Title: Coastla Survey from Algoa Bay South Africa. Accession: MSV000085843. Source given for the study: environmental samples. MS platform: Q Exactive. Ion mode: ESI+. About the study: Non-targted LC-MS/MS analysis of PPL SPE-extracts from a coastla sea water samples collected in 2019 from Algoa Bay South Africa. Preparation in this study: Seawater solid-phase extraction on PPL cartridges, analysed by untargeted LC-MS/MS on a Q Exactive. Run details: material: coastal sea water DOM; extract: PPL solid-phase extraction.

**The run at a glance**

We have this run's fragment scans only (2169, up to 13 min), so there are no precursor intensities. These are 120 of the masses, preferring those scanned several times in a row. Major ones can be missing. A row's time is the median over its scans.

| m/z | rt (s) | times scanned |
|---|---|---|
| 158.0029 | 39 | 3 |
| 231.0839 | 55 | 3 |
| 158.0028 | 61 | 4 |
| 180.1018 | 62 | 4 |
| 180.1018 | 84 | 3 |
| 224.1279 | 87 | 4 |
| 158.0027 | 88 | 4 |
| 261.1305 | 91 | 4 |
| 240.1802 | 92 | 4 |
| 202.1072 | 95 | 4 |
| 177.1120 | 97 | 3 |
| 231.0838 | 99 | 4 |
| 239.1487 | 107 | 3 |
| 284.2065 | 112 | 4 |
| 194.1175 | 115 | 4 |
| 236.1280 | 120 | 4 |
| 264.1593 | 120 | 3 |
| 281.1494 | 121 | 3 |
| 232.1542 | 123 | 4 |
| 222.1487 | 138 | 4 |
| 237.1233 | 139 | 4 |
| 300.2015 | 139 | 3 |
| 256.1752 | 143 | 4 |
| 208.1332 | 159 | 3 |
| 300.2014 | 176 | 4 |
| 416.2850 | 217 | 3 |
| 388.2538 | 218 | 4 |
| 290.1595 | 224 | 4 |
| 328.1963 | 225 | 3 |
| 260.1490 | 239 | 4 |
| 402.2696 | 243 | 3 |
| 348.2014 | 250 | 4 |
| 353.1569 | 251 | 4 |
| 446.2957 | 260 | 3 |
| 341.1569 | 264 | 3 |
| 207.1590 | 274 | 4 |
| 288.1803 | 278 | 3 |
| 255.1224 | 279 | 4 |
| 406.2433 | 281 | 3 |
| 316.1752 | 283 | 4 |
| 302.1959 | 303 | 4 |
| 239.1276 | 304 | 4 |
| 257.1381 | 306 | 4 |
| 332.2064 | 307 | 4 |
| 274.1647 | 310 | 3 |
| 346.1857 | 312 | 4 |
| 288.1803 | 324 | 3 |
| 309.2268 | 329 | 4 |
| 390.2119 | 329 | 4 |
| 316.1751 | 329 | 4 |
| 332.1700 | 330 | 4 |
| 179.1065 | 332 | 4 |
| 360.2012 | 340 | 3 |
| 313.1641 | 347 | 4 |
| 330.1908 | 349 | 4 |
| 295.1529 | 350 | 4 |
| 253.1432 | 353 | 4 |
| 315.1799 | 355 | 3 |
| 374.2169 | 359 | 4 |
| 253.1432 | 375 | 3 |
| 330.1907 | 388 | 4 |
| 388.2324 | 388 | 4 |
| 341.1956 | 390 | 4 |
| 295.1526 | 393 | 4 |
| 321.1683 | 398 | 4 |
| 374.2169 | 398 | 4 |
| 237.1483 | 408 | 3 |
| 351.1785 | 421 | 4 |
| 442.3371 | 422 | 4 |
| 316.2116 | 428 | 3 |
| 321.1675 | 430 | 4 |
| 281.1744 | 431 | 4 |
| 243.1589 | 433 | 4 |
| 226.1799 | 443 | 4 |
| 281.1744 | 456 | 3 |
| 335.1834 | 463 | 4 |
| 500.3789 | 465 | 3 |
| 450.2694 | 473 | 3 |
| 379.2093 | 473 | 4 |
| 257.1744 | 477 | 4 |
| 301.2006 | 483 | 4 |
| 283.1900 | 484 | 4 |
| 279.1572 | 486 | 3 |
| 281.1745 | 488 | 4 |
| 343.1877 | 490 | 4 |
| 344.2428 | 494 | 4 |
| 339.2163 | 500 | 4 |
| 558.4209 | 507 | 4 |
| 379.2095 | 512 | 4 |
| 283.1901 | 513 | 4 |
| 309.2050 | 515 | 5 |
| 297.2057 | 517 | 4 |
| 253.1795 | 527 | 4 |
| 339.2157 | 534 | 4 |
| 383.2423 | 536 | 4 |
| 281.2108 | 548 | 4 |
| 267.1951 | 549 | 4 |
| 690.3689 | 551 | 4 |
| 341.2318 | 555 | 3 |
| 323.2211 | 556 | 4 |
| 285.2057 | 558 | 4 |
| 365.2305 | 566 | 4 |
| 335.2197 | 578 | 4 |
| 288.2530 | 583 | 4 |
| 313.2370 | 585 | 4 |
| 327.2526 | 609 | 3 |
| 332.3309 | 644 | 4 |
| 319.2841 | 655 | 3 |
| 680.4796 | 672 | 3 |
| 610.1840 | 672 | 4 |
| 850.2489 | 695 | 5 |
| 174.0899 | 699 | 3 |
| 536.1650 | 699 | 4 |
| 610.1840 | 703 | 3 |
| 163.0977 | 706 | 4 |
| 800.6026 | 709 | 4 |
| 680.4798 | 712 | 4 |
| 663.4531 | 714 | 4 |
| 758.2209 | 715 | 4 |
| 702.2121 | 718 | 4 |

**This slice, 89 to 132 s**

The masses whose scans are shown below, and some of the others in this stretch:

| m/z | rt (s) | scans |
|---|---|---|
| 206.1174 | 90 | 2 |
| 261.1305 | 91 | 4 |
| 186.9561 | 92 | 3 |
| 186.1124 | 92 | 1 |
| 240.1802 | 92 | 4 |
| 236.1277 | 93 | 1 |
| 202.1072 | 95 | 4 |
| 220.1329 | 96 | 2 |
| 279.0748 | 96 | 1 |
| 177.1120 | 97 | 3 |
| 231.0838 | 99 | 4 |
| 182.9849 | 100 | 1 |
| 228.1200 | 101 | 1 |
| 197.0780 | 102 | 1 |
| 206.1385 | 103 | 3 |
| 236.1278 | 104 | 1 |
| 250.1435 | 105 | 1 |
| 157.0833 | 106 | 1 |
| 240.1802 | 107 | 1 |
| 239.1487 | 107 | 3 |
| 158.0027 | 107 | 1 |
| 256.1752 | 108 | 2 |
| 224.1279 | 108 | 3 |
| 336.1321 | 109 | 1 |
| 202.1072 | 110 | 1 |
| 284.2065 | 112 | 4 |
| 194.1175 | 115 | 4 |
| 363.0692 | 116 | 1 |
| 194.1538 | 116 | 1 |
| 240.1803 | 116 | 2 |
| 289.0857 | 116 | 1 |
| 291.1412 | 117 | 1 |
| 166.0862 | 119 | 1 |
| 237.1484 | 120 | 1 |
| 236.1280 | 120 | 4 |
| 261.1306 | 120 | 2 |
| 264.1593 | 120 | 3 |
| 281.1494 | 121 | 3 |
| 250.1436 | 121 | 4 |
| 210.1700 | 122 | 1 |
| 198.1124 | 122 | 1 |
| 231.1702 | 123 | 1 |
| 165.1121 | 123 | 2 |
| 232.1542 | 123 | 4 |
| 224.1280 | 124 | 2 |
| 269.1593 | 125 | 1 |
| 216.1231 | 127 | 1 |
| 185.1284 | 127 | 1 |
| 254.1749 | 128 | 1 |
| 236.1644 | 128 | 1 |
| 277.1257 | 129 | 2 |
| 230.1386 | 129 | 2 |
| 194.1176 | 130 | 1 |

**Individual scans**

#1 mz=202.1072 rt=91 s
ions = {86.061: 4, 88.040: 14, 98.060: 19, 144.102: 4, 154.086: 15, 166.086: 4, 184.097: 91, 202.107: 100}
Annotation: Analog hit: swainsonine | OC1CN2CCCC(O)C2C1O | [M+H]+ | delta +27.9949 | +CO. That gives C9H15NO4 ([M+H]+). Treat the relationship as a lead only.
Annotated peaks:
  202.107 = C9H16NO4+ (precursor)
  184.097 = C9H14NO3+ (loss of H2O)
  166.086 = C9H12NO2+ (loss of 2 H2O)
  98.060 = C5H8NO+
  88.040 = C3H6NO2+
  86.061 = C4H8NO+

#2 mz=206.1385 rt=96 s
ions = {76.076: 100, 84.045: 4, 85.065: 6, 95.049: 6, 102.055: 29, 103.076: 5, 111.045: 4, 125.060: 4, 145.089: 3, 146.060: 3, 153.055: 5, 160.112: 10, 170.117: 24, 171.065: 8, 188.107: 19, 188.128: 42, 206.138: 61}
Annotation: Formula C9H19NO4, ion [M+H]+. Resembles Dexpanthenol (CC(C)(CO)C(O)C(=O)NCCCO) but not peak for peak; possibly an isomer.
Annotated peaks:
  206.138 = C9H20NO4+ (precursor)
  188.128 = C9H18NO3+ (loss of H2O)
  170.117 = C9H16NO2+ (loss of 2 H2O)
  103.076 = C5H11O2+
  102.055 = C4H8NO2+
  95.049 = C6H7O+
  85.065 = C5H9O+
  84.045 = C4H6NO+
  76.076 = C3H10NO+

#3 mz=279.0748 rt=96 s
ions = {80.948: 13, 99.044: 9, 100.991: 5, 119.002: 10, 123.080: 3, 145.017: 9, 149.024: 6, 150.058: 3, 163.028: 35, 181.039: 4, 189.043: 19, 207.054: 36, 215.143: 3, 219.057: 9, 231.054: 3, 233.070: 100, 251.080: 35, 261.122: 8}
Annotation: Losses from the precursor: CO to 251.080, CH2O2 to 233.070. By mass alone: 99.044 C5H7O2+.

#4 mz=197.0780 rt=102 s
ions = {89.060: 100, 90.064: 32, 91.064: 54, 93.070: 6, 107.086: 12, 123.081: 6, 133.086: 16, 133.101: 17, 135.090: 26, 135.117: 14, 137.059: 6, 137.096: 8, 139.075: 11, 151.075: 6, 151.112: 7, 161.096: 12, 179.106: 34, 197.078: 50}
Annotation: Tentative composition C8H14NaO4+. This spectrum alone may not be enough to confirm it.

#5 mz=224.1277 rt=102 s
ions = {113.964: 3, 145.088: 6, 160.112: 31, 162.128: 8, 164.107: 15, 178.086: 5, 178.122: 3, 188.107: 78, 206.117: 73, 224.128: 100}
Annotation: Ion formula C12H18NO3+; adduct and structure open.
Annotated peaks:
  224.128 = C12H18NO3+ (precursor)
  206.117 = C12H16NO2+ (loss of H2O)
  188.107 = C12H14NO+ (loss of 2 H2O)
  178.086 = C10H12NO2+ (loss of C2H6O)
  164.107 = C10H14NO+ (loss of C2H4O2)
  162.128 = C11H16N+ (loss of CH2O3)
  160.112 = C11H14N+ (loss of CH2O2 + H2O)

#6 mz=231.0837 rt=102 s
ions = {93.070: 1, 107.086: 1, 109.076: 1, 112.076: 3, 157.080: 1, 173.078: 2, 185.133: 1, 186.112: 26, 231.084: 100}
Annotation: Tentative composition C8H16NaO6+.

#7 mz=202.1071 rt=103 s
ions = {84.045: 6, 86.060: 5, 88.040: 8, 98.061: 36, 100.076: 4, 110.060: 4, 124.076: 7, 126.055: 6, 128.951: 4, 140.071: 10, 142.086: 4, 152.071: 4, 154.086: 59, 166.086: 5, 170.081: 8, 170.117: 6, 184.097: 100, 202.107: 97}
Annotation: Ion formula C9H16NO4+; adduct and structure open.
Annotated peaks:
  202.107 = C9H16NO4+ (precursor)
  184.097 = C9H14NO3+ (loss of H2O)
  170.081 = C8H12NO3+ (loss of CH4O)
  166.086 = C9H12NO2+ (loss of 2 H2O)
  154.086 = C8H12NO2+ (loss of CH4O2)
  142.086 = C7H12NO2+ (loss of C2H4O2)
  140.071 = C7H10NO2+ (loss of C2H6O2)
  126.055 = C6H8NO2+ (loss of C3H8O2)
  124.076 = C7H10NO+ (loss of C2H6O3)
  110.060 = C6H8NO+ (loss of C3H8O3)
  100.076 = C5H10NO+
  98.061 = C5H8NO+
  88.040 = C3H6NO2+
  86.060 = C4H8NO+
  84.045 = C4H6NO+

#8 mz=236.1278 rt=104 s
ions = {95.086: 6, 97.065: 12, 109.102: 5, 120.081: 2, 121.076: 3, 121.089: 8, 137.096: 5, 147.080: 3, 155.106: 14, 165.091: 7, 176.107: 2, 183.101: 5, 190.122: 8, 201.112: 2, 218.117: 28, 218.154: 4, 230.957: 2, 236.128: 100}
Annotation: Ion C13H18NO3+, likely [M+H]+ of C13H17NO3; structure open.
Annotated peaks:
  236.128 = C13H18NO3+ (precursor)
  218.117 = C13H16NO2+ (loss of H2O)
  190.122 = C12H16NO+ (loss of CH2O2)
  183.101 = C10H15O3+ (loss of C3H3N)
  176.107 = C11H14NO+ (loss of C2H4O2)
  165.091 = C10H13O2+ (loss of C3H5NO)
  155.106 = C9H15O2+ (loss of C4H3NO)
  147.080 = C10H11O+ (loss of C3H7NO2)
  120.081 = C8H10N+
  109.102 = C8H13+
  97.065 = C6H9O+
  95.086 = C7H11+

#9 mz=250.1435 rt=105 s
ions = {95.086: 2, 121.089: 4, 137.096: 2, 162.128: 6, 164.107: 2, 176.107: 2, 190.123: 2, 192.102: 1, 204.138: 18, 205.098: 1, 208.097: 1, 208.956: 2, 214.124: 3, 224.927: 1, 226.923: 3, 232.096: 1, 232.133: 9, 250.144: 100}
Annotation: Ion formula C14H20NO3+; adduct and structure open.
Annotated peaks:
  250.144 = C14H20NO3+ (precursor)
  232.133 = C14H18NO2+ (loss of H2O)
  214.124 = C14H16NO+ (loss of 2 H2O)
  208.097 = C11H14NO3+ (loss of C3H6)
  204.138 = C13H18NO+ (loss of CH2O2)
  192.102 = C11H14NO2+ (loss of C3H6O)
  190.123 = C12H16NO+ (loss of C2H4O2)
  176.107 = C11H14NO+ (loss of C3H6O2)
  164.107 = C10H14NO+ (loss of C4H6O2)
  162.128 = C11H16N+ (loss of C3H4O3)
  95.086 = C7H11+

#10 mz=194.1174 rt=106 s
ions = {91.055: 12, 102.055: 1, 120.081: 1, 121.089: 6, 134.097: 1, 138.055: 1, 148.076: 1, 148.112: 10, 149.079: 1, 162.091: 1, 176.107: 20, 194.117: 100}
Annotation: Ion formula C11H16NO2+; adduct and structure open.
Annotated peaks:
  194.117 = C11H16NO2+ (precursor)
  176.107 = C11H14NO+ (loss of H2O)
  162.091 = C10H12NO+ (loss of CH4O)
  148.112 = C10H14N+ (loss of CH2O2)
  148.076 = C9H10NO+ (loss of C2H6O)
  134.097 = C9H12N+ (loss of C2H4O2)
  120.081 = C8H10N+ (loss of C3H6O2)
  102.055 = C4H8NO2+ (loss of C7H8)
  91.055 = C7H7+

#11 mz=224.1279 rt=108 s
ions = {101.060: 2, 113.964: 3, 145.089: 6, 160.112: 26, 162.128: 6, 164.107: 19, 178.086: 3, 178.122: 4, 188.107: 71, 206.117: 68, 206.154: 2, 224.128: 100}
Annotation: Ion formula C12H18NO3+; adduct and structure open.
Annotated peaks:
  224.128 = C12H18NO3+ (precursor)
  206.117 = C12H16NO2+ (loss of H2O)
  188.107 = C12H14NO+ (loss of 2 H2O)
  178.122 = C11H16NO+ (loss of CH2O2)
  178.086 = C10H12NO2+ (loss of C2H6O)
  164.107 = C10H14NO+ (loss of C2H4O2)
  162.128 = C11H16N+ (loss of CH2O3)
  160.112 = C11H14N+ (loss of CH2O2 + H2O)

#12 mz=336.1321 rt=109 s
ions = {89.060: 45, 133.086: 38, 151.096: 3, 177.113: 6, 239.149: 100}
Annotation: [M+NH4]+ of C10H22O9S; best candidate, uncertain: O=S(=O)(O)OCCOCCOCCOCCOCCO.
Annotated peaks:
  239.149 = C10H23O6+ (loss of H3NO3S)
  177.113 = C8H17O4+
  133.086 = C6H13O3+
  89.060 = C4H9O2+
Possible structures for C10H22O9S [M+NH4]+ (probability):
  O=S(=O)(O)OCCOCCOCCOCCOCCO, p=69%
  none of these, p=31%

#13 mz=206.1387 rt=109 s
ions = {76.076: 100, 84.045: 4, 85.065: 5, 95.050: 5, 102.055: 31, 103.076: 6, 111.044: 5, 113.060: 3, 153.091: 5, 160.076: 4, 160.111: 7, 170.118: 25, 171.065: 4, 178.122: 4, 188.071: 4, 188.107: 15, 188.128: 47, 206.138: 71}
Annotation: [M+H]+ of C9H19NO4. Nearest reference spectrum Dexpanthenol, CC(C)(CO)C(O)C(=O)NCCCO; the fit is partial, so an isomer is as likely.
Annotated peaks:
  206.138 = C9H20NO4+ (precursor)
  188.128 = C9H18NO3+ (loss of H2O)
  170.118 = C9H16NO2+ (loss of 2 H2O)
  113.060 = C6H9O2+
  103.076 = C5H11O2+
  102.055 = C4H8NO2+
  95.050 = C6H7O+
  85.065 = C5H9O+
  84.045 = C4H6NO+
  76.076 = C3H10NO+

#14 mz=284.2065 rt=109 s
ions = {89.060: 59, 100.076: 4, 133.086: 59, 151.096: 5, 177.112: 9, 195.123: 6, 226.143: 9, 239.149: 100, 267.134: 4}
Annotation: Ion C12H30NO6+, likely [M+NH4]+ of C12H26O6; structure open.
Annotated peaks:
  239.149 = C10H23O6+ (loss of C2H7N)
  195.123 = C8H19O5+ (loss of C4H11NO)
  151.096 = C6H15O4+
  133.086 = C6H13O3+
  89.060 = C4H9O2+
Possible structures for C12H26O6 [M+NH4]+ (probability):
  3,6,9,12,15-Pentaoxaheptadecan-1-ol, CCOCCOCCOCCOCCOCCO, p=33%
  none of these, p=67%

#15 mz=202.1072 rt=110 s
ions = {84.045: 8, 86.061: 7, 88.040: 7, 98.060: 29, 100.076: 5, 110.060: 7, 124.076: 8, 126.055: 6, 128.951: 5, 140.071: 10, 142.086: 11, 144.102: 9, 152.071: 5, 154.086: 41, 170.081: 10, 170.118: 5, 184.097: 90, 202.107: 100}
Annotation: Ion formula C9H16NO4+; adduct and structure open.
Annotated peaks:
  202.107 = C9H16NO4+ (precursor)
  184.097 = C9H14NO3+ (loss of H2O)
  170.081 = C8H12NO3+ (loss of CH4O)
  154.086 = C8H12NO2+ (loss of CH4O2)
  152.071 = C8H10NO2+
  144.102 = C7H14NO2+ (loss of C2H2O2)
  142.086 = C7H12NO2+ (loss of C2H4O2)
  140.071 = C7H10NO2+ (loss of C2H6O2)
  126.055 = C6H8NO2+ (loss of C3H8O2)
  124.076 = C7H10NO+ (loss of C2H6O3)
  110.060 = C6H8NO+ (loss of C3H8O3)
  100.076 = C5H10NO+
  98.060 = C5H8NO+
  88.040 = C3H6NO2+
  86.061 = C4H8NO+
  84.045 = C4H6NO+

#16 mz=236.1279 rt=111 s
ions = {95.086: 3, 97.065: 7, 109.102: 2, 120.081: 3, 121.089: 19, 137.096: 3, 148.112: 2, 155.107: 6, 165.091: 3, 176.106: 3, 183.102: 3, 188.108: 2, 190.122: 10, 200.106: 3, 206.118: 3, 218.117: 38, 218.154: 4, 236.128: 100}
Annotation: Ion C13H18NO3+, likely [M+H]+ of C13H17NO3; structure open.
Annotated peaks:
  236.128 = C13H18NO3+ (precursor)
  218.117 = C13H16NO2+ (loss of H2O)
  206.118 = C12H16NO2+ (loss of CH2O)
  190.122 = C12H16NO+ (loss of CH2O2)
  188.108 = C12H14NO+ (loss of CH4O2)
  183.102 = C10H15O3+ (loss of C3H3N)
  165.091 = C10H13O2+ (loss of C3H5NO)
  155.107 = C9H15O2+ (loss of C4H3NO)
  148.112 = C10H14N+ (loss of C3H4O3)
  120.081 = C8H10N+
  109.102 = C8H13+
  97.065 = C6H9O+
  95.086 = C7H11+

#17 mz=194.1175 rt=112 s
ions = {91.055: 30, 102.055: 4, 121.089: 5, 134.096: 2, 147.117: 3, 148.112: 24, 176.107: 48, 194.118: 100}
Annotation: Ion formula C11H16NO2+; adduct and structure open.
Annotated peaks:
  194.118 = C11H16NO2+ (precursor)
  176.107 = C11H14NO+ (loss of H2O)
  148.112 = C10H14N+ (loss of CH2O2)
  102.055 = C4H8NO2+ (loss of C7H8)
  91.055 = C7H7+

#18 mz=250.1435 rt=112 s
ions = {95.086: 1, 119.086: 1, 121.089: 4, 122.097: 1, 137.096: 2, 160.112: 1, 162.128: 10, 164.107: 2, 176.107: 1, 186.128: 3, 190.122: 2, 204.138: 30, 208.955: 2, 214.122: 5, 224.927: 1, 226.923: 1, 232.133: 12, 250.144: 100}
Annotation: Ion formula C14H20NO3+; adduct and structure open.
Annotated peaks:
  250.144 = C14H20NO3+ (precursor)
  232.133 = C14H18NO2+ (loss of H2O)
  214.122 = C14H16NO+ (loss of 2 H2O)
  204.138 = C13H18NO+ (loss of CH2O2)
  190.122 = C12H16NO+ (loss of C2H4O2)
  186.128 = C13H16N+ (loss of CH2O2 + H2O)
  164.107 = C10H14NO+ (loss of C4H6O2)
  162.128 = C11H16N+ (loss of C3H4O3)
  160.112 = C11H14N+ (loss of C3H6O3)
  122.097 = C8H12N+
  95.086 = C7H11+

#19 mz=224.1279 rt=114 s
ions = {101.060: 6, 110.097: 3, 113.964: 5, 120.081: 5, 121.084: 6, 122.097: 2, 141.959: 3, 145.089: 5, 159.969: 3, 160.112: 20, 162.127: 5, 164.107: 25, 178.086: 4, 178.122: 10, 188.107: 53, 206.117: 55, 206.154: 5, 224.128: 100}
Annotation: Ion formula C12H18NO3+; adduct and structure open.
Annotated peaks:
  224.128 = C12H18NO3+ (precursor)
  206.117 = C12H16NO2+ (loss of H2O)
  188.107 = C12H14NO+ (loss of 2 H2O)
  178.122 = C11H16NO+ (loss of CH2O2)
  178.086 = C10H12NO2+ (loss of C2H6O)
  164.107 = C10H14NO+ (loss of C2H4O2)
  162.127 = C11H16N+ (loss of CH2O3)
  160.112 = C11H14N+ (loss of CH2O2 + H2O)
  120.081 = C8H10N+
  110.097 = C7H12N+
  101.060 = C5H9O2+

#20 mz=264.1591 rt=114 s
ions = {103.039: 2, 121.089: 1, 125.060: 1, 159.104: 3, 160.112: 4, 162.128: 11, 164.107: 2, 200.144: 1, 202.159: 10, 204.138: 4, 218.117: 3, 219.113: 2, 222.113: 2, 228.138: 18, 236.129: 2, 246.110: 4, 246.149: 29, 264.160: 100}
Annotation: Ion C15H22NO3+, likely [M+H]+ of C15H21NO3; structure open.
Annotated peaks:
  264.160 = C15H22NO3+ (precursor)
  246.149 = C15H20NO2+ (loss of H2O)
  236.129 = C13H18NO3+ (loss of C2H4)
  228.138 = C15H18NO+ (loss of 2 H2O)
  222.113 = C12H16NO3+ (loss of C3H6)
  204.138 = C13H18NO+ (loss of C2H4O2)
  202.159 = C14H20N+ (loss of CH2O3)
  200.144 = C14H18N+ (loss of CH2O2 + H2O)
  164.107 = C10H14NO+
  162.128 = C11H16N+
  160.112 = C11H14N+
  159.104 = C11H13N+•
  125.060 = C7H9O2+
  103.039 = C4H7O3+

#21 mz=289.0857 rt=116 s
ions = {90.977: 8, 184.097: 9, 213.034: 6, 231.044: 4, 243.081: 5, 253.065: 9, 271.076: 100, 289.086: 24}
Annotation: Tentative composition C19H13O3+.
Annotated peaks:
  289.086 = C19H13O3+ (precursor)
  271.076 = C19H11O2+ (loss of H2O)
  243.081 = C18H11O+ (loss of CH2O2)

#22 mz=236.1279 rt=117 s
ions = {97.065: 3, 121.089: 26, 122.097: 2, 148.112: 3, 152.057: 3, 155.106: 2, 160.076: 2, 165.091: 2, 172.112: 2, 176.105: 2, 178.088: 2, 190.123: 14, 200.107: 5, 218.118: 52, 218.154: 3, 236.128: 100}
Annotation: Ion C13H18NO3+, likely [M+H]+ of C13H17NO3; structure open.
Annotated peaks:
  236.128 = C13H18NO3+ (precursor)
  218.118 = C13H16NO2+ (loss of H2O)
  200.107 = C13H14NO+ (loss of 2 H2O)
  190.123 = C12H16NO+ (loss of CH2O2)
  172.112 = C12H14N+ (loss of CH2O2 + H2O)
  165.091 = C10H13O2+ (loss of C3H5NO)
  148.112 = C10H14N+ (loss of C3H4O3)
  97.065 = C6H9O+

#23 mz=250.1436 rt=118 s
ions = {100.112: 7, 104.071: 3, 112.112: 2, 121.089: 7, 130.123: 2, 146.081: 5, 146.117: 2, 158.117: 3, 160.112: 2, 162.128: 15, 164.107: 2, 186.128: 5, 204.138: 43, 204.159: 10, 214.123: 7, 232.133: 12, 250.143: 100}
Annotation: Ion formula C14H20NO3+; adduct and structure open.
Annotated peaks:
  250.143 = C14H20NO3+ (precursor)
  232.133 = C14H18NO2+ (loss of H2O)
  214.123 = C14H16NO+ (loss of 2 H2O)
  204.138 = C13H18NO+ (loss of CH2O2)
  186.128 = C13H16N+ (loss of CH2O2 + H2O)
  164.107 = C10H14NO+ (loss of C4H6O2)
  162.128 = C11H16N+ (loss of C3H4O3)
  160.112 = C11H14N+ (loss of C3H6O3)
  158.117 = C8H16NO2+ (loss of C6H4O)
  146.081 = C6H12NO3+
  112.112 = C7H14N+
  104.071 = C4H10NO2+
  100.112 = C6H14N+

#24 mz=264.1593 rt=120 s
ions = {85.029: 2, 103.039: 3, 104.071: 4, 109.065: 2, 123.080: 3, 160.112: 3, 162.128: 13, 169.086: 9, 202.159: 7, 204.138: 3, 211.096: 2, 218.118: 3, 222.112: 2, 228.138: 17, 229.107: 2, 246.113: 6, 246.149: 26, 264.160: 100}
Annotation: Ion formula C15H22NO3+; adduct and structure open.
Annotated peaks:
  264.160 = C15H22NO3+ (precursor)
  246.149 = C15H20NO2+ (loss of H2O)
  228.138 = C15H18NO+ (loss of 2 H2O)
  222.112 = C12H16NO3+ (loss of C3H6)
  218.118 = C13H16NO2+ (loss of C2H6O)
  204.138 = C13H18NO+ (loss of C2H4O2)
  202.159 = C14H20N+ (loss of CH2O3)
  169.086 = C9H13O3+ (loss of C6H9N)
  162.128 = C11H16N+
  160.112 = C11H14N+
  109.065 = C7H9O+
  104.071 = C4H10NO2+
  103.039 = C4H7O3+
  85.029 = C4H5O2+

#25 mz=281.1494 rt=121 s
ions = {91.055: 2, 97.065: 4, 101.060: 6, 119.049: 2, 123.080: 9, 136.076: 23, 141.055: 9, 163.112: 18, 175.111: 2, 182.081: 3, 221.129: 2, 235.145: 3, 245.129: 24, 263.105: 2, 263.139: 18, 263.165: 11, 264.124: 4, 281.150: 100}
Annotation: Ion C14H21N2O4+, likely [M+H]+ of C14H20N2O4; structure open.
Annotated peaks:
  281.150 = C14H21N2O4+ (precursor)
  264.124 = C14H18NO4+ (loss of NH3)
  263.139 = C14H19N2O3+ (loss of H2O)
  245.129 = C14H17N2O2+ (loss of 2 H2O)
  235.145 = C13H19N2O2+ (loss of CH2O2)
  221.129 = C12H17N2O2+ (loss of C2H4O2)
  182.081 = C9H12NO3+ (loss of C5H9NO)
  175.111 = C12H15O+
  163.112 = C11H15O+
  141.055 = C7H9O3+
  136.076 = C8H10NO+
  119.049 = C8H7O+
  101.060 = C5H9O2+
  97.065 = C6H9O+
  91.055 = C7H7+

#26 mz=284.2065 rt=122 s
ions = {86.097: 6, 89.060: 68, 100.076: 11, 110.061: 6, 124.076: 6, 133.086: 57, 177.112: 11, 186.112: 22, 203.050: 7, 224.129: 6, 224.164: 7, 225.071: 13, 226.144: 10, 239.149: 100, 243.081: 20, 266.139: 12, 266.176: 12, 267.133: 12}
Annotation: Ion formula C12H30NO6+; adduct and structure open.
Annotated peaks:
  239.149 = C10H23O6+ (loss of C2H7N)
  186.112 = C9H16NO3+
  133.086 = C6H13O3+
  89.060 = C4H9O2+

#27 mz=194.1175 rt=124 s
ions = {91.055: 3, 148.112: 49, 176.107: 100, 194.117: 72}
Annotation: Ion C11H16NO2+, likely [M+H]+ of C11H15NO2; structure open.
Annotated peaks:
  194.117 = C11H16NO2+ (precursor)
  176.107 = C11H14NO+ (loss of H2O)
  148.112 = C10H14N+ (loss of CH2O2)
Possible structures for C11H15NO2 [M+H]+ (probability):
  6-pyridin-3-ylhexanoic acid, O=C(O)CCCCCc1cccnc1, p=5%
  5,5-dimethyl-1,4,6,7-tetrahydroindole-2-carboxylic acid, CC1(C)CCc2[nH]c(C(=O)O)cc2C1, p=3%
  CCC1C(=O)C2=C(C=CCCN2)C1O (in silico), p=3%
  none of these, p=89%

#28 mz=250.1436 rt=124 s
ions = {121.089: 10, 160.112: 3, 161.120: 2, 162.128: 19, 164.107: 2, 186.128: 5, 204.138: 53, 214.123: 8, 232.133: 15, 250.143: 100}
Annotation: Ion formula C14H20NO3+; adduct and structure open.
Annotated peaks:
  250.143 = C14H20NO3+ (precursor)
  232.133 = C14H18NO2+ (loss of H2O)
  214.123 = C14H16NO+ (loss of 2 H2O)
  204.138 = C13H18NO+ (loss of CH2O2)
  186.128 = C13H16N+ (loss of CH2O2 + H2O)
  164.107 = C10H14NO+ (loss of C4H6O2)
  162.128 = C11H16N+ (loss of C3H4O3)
  160.112 = C11H14N+ (loss of C3H6O3)

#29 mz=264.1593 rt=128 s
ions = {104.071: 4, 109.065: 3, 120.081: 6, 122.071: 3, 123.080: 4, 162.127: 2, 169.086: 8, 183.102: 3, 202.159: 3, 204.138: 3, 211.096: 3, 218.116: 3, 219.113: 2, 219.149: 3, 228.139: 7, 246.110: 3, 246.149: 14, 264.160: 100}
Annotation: Ion C15H22NO3+, likely [M+H]+ of C15H21NO3; structure open.
Annotated peaks:
  264.160 = C15H22NO3+ (precursor)
  246.149 = C15H20NO2+ (loss of H2O)
  228.139 = C15H18NO+ (loss of 2 H2O)
  204.138 = C13H18NO+ (loss of C2H4O2)
  202.159 = C14H20N+ (loss of CH2O3)
  183.102 = C10H15O3+ (loss of C5H7N)
  169.086 = C9H13O3+ (loss of C6H9N)
  162.127 = C11H16N+
  120.081 = C8H10N+
  109.065 = C7H9O+
  104.071 = C4H10NO2+

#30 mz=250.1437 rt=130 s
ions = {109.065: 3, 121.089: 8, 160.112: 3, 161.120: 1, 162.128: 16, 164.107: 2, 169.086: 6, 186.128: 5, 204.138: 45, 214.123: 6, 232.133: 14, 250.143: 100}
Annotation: Ion formula C14H20NO3+; adduct and structure open.
Annotated peaks:
  250.143 = C14H20NO3+ (precursor)
  232.133 = C14H18NO2+ (loss of H2O)
  214.123 = C14H16NO+ (loss of 2 H2O)
  204.138 = C13H18NO+ (loss of CH2O2)
  186.128 = C13H16N+ (loss of CH2O2 + H2O)
  169.086 = C9H13O3+ (loss of C5H7N)
  164.107 = C10H14NO+ (loss of C4H6O2)
  162.128 = C11H16N+ (loss of C3H4O3)
  160.112 = C11H14N+ (loss of C3H6O3)
  109.065 = C7H9O+

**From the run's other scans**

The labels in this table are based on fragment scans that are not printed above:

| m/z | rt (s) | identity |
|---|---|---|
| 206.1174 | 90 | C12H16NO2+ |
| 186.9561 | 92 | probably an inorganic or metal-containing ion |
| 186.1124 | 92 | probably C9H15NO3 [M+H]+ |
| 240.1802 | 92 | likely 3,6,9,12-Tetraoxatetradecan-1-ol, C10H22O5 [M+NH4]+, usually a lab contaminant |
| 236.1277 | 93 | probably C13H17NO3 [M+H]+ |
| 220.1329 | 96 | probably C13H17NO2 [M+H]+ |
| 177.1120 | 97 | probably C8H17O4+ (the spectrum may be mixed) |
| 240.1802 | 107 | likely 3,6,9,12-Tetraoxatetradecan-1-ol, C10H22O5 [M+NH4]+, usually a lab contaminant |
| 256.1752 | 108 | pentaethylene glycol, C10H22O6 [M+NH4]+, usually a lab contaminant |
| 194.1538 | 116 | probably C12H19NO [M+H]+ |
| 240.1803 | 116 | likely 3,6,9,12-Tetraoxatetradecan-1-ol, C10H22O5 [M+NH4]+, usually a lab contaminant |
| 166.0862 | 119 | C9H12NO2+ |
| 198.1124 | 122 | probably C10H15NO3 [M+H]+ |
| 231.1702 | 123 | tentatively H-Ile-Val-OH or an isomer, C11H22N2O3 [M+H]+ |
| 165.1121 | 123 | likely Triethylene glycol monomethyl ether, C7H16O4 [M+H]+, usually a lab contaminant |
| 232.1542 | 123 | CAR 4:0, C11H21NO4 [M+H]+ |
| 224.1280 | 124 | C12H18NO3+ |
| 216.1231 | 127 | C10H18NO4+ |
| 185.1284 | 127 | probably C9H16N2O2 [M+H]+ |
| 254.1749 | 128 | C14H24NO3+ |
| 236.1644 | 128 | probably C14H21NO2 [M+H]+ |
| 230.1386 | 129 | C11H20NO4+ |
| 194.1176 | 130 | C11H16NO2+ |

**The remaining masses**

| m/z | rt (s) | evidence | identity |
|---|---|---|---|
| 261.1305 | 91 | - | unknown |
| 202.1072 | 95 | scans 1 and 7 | probably C9H15NO4 [M+H]+ |
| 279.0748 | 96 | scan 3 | unknown |
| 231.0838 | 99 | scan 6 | tentatively C8H16NaO6+ |
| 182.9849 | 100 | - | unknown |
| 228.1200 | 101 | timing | probably [M+Na]+ of the molecule that gives 206.1385 (tentatively Dexpanthenol or an isomer) |
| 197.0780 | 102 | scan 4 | tentatively C8H14NaO4+ |
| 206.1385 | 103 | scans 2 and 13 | tentatively Dexpanthenol or an isomer, C9H19NO4 [M+H]+ |
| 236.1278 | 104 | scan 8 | probably C13H17NO3 [M+H]+ |
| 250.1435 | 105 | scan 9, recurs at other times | C14H20NO3+ (perhaps background, or a peak's tail) |
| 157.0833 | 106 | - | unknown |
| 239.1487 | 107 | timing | probably [M+H]+ of the molecule that gives 256.1752 (pentaethylene glycol), usually a lab contaminant |
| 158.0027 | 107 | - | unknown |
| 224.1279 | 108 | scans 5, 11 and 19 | C12H18NO3+ |
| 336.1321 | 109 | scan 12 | tentatively O=S(=O)(O)OCCOCCOCCOCCOCCO, C10H22O9S [M+NH4]+, usually a lab contaminant |
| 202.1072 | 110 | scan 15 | C9H16NO4+ |
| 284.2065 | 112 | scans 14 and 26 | probably C12H26O6 [M+NH4]+, in a PEG-type series, so probably a contaminant |
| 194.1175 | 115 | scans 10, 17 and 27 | probably C11H15NO2 [M+H]+ |
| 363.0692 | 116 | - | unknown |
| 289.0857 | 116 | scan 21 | tentatively C19H13O3+ |
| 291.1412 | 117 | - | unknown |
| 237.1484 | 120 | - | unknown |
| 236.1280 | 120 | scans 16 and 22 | probably C13H17NO3 [M+H]+ |
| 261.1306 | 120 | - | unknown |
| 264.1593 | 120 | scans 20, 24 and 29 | probably C15H21NO3 [M+H]+ |
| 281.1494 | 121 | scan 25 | probably C14H20N2O4 [M+H]+ |
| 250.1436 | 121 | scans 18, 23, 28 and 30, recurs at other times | C14H20NO3+ (perhaps background, or a peak's tail) |
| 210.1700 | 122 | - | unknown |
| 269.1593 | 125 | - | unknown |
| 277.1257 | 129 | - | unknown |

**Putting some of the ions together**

- At 103 s, 2 masses probably come from one molecule, tentatively Dexpanthenol or an isomer (C9H19NO4): 206.1385 [M+H]+ and 228.1200 [M+Na]+.
- At 108 s, 2 masses probably come from one molecule, pentaethylene glycol (C10H22O6), usually a lab contaminant: 256.1752 [M+NH4]+ and 239.1487 [M+H]+.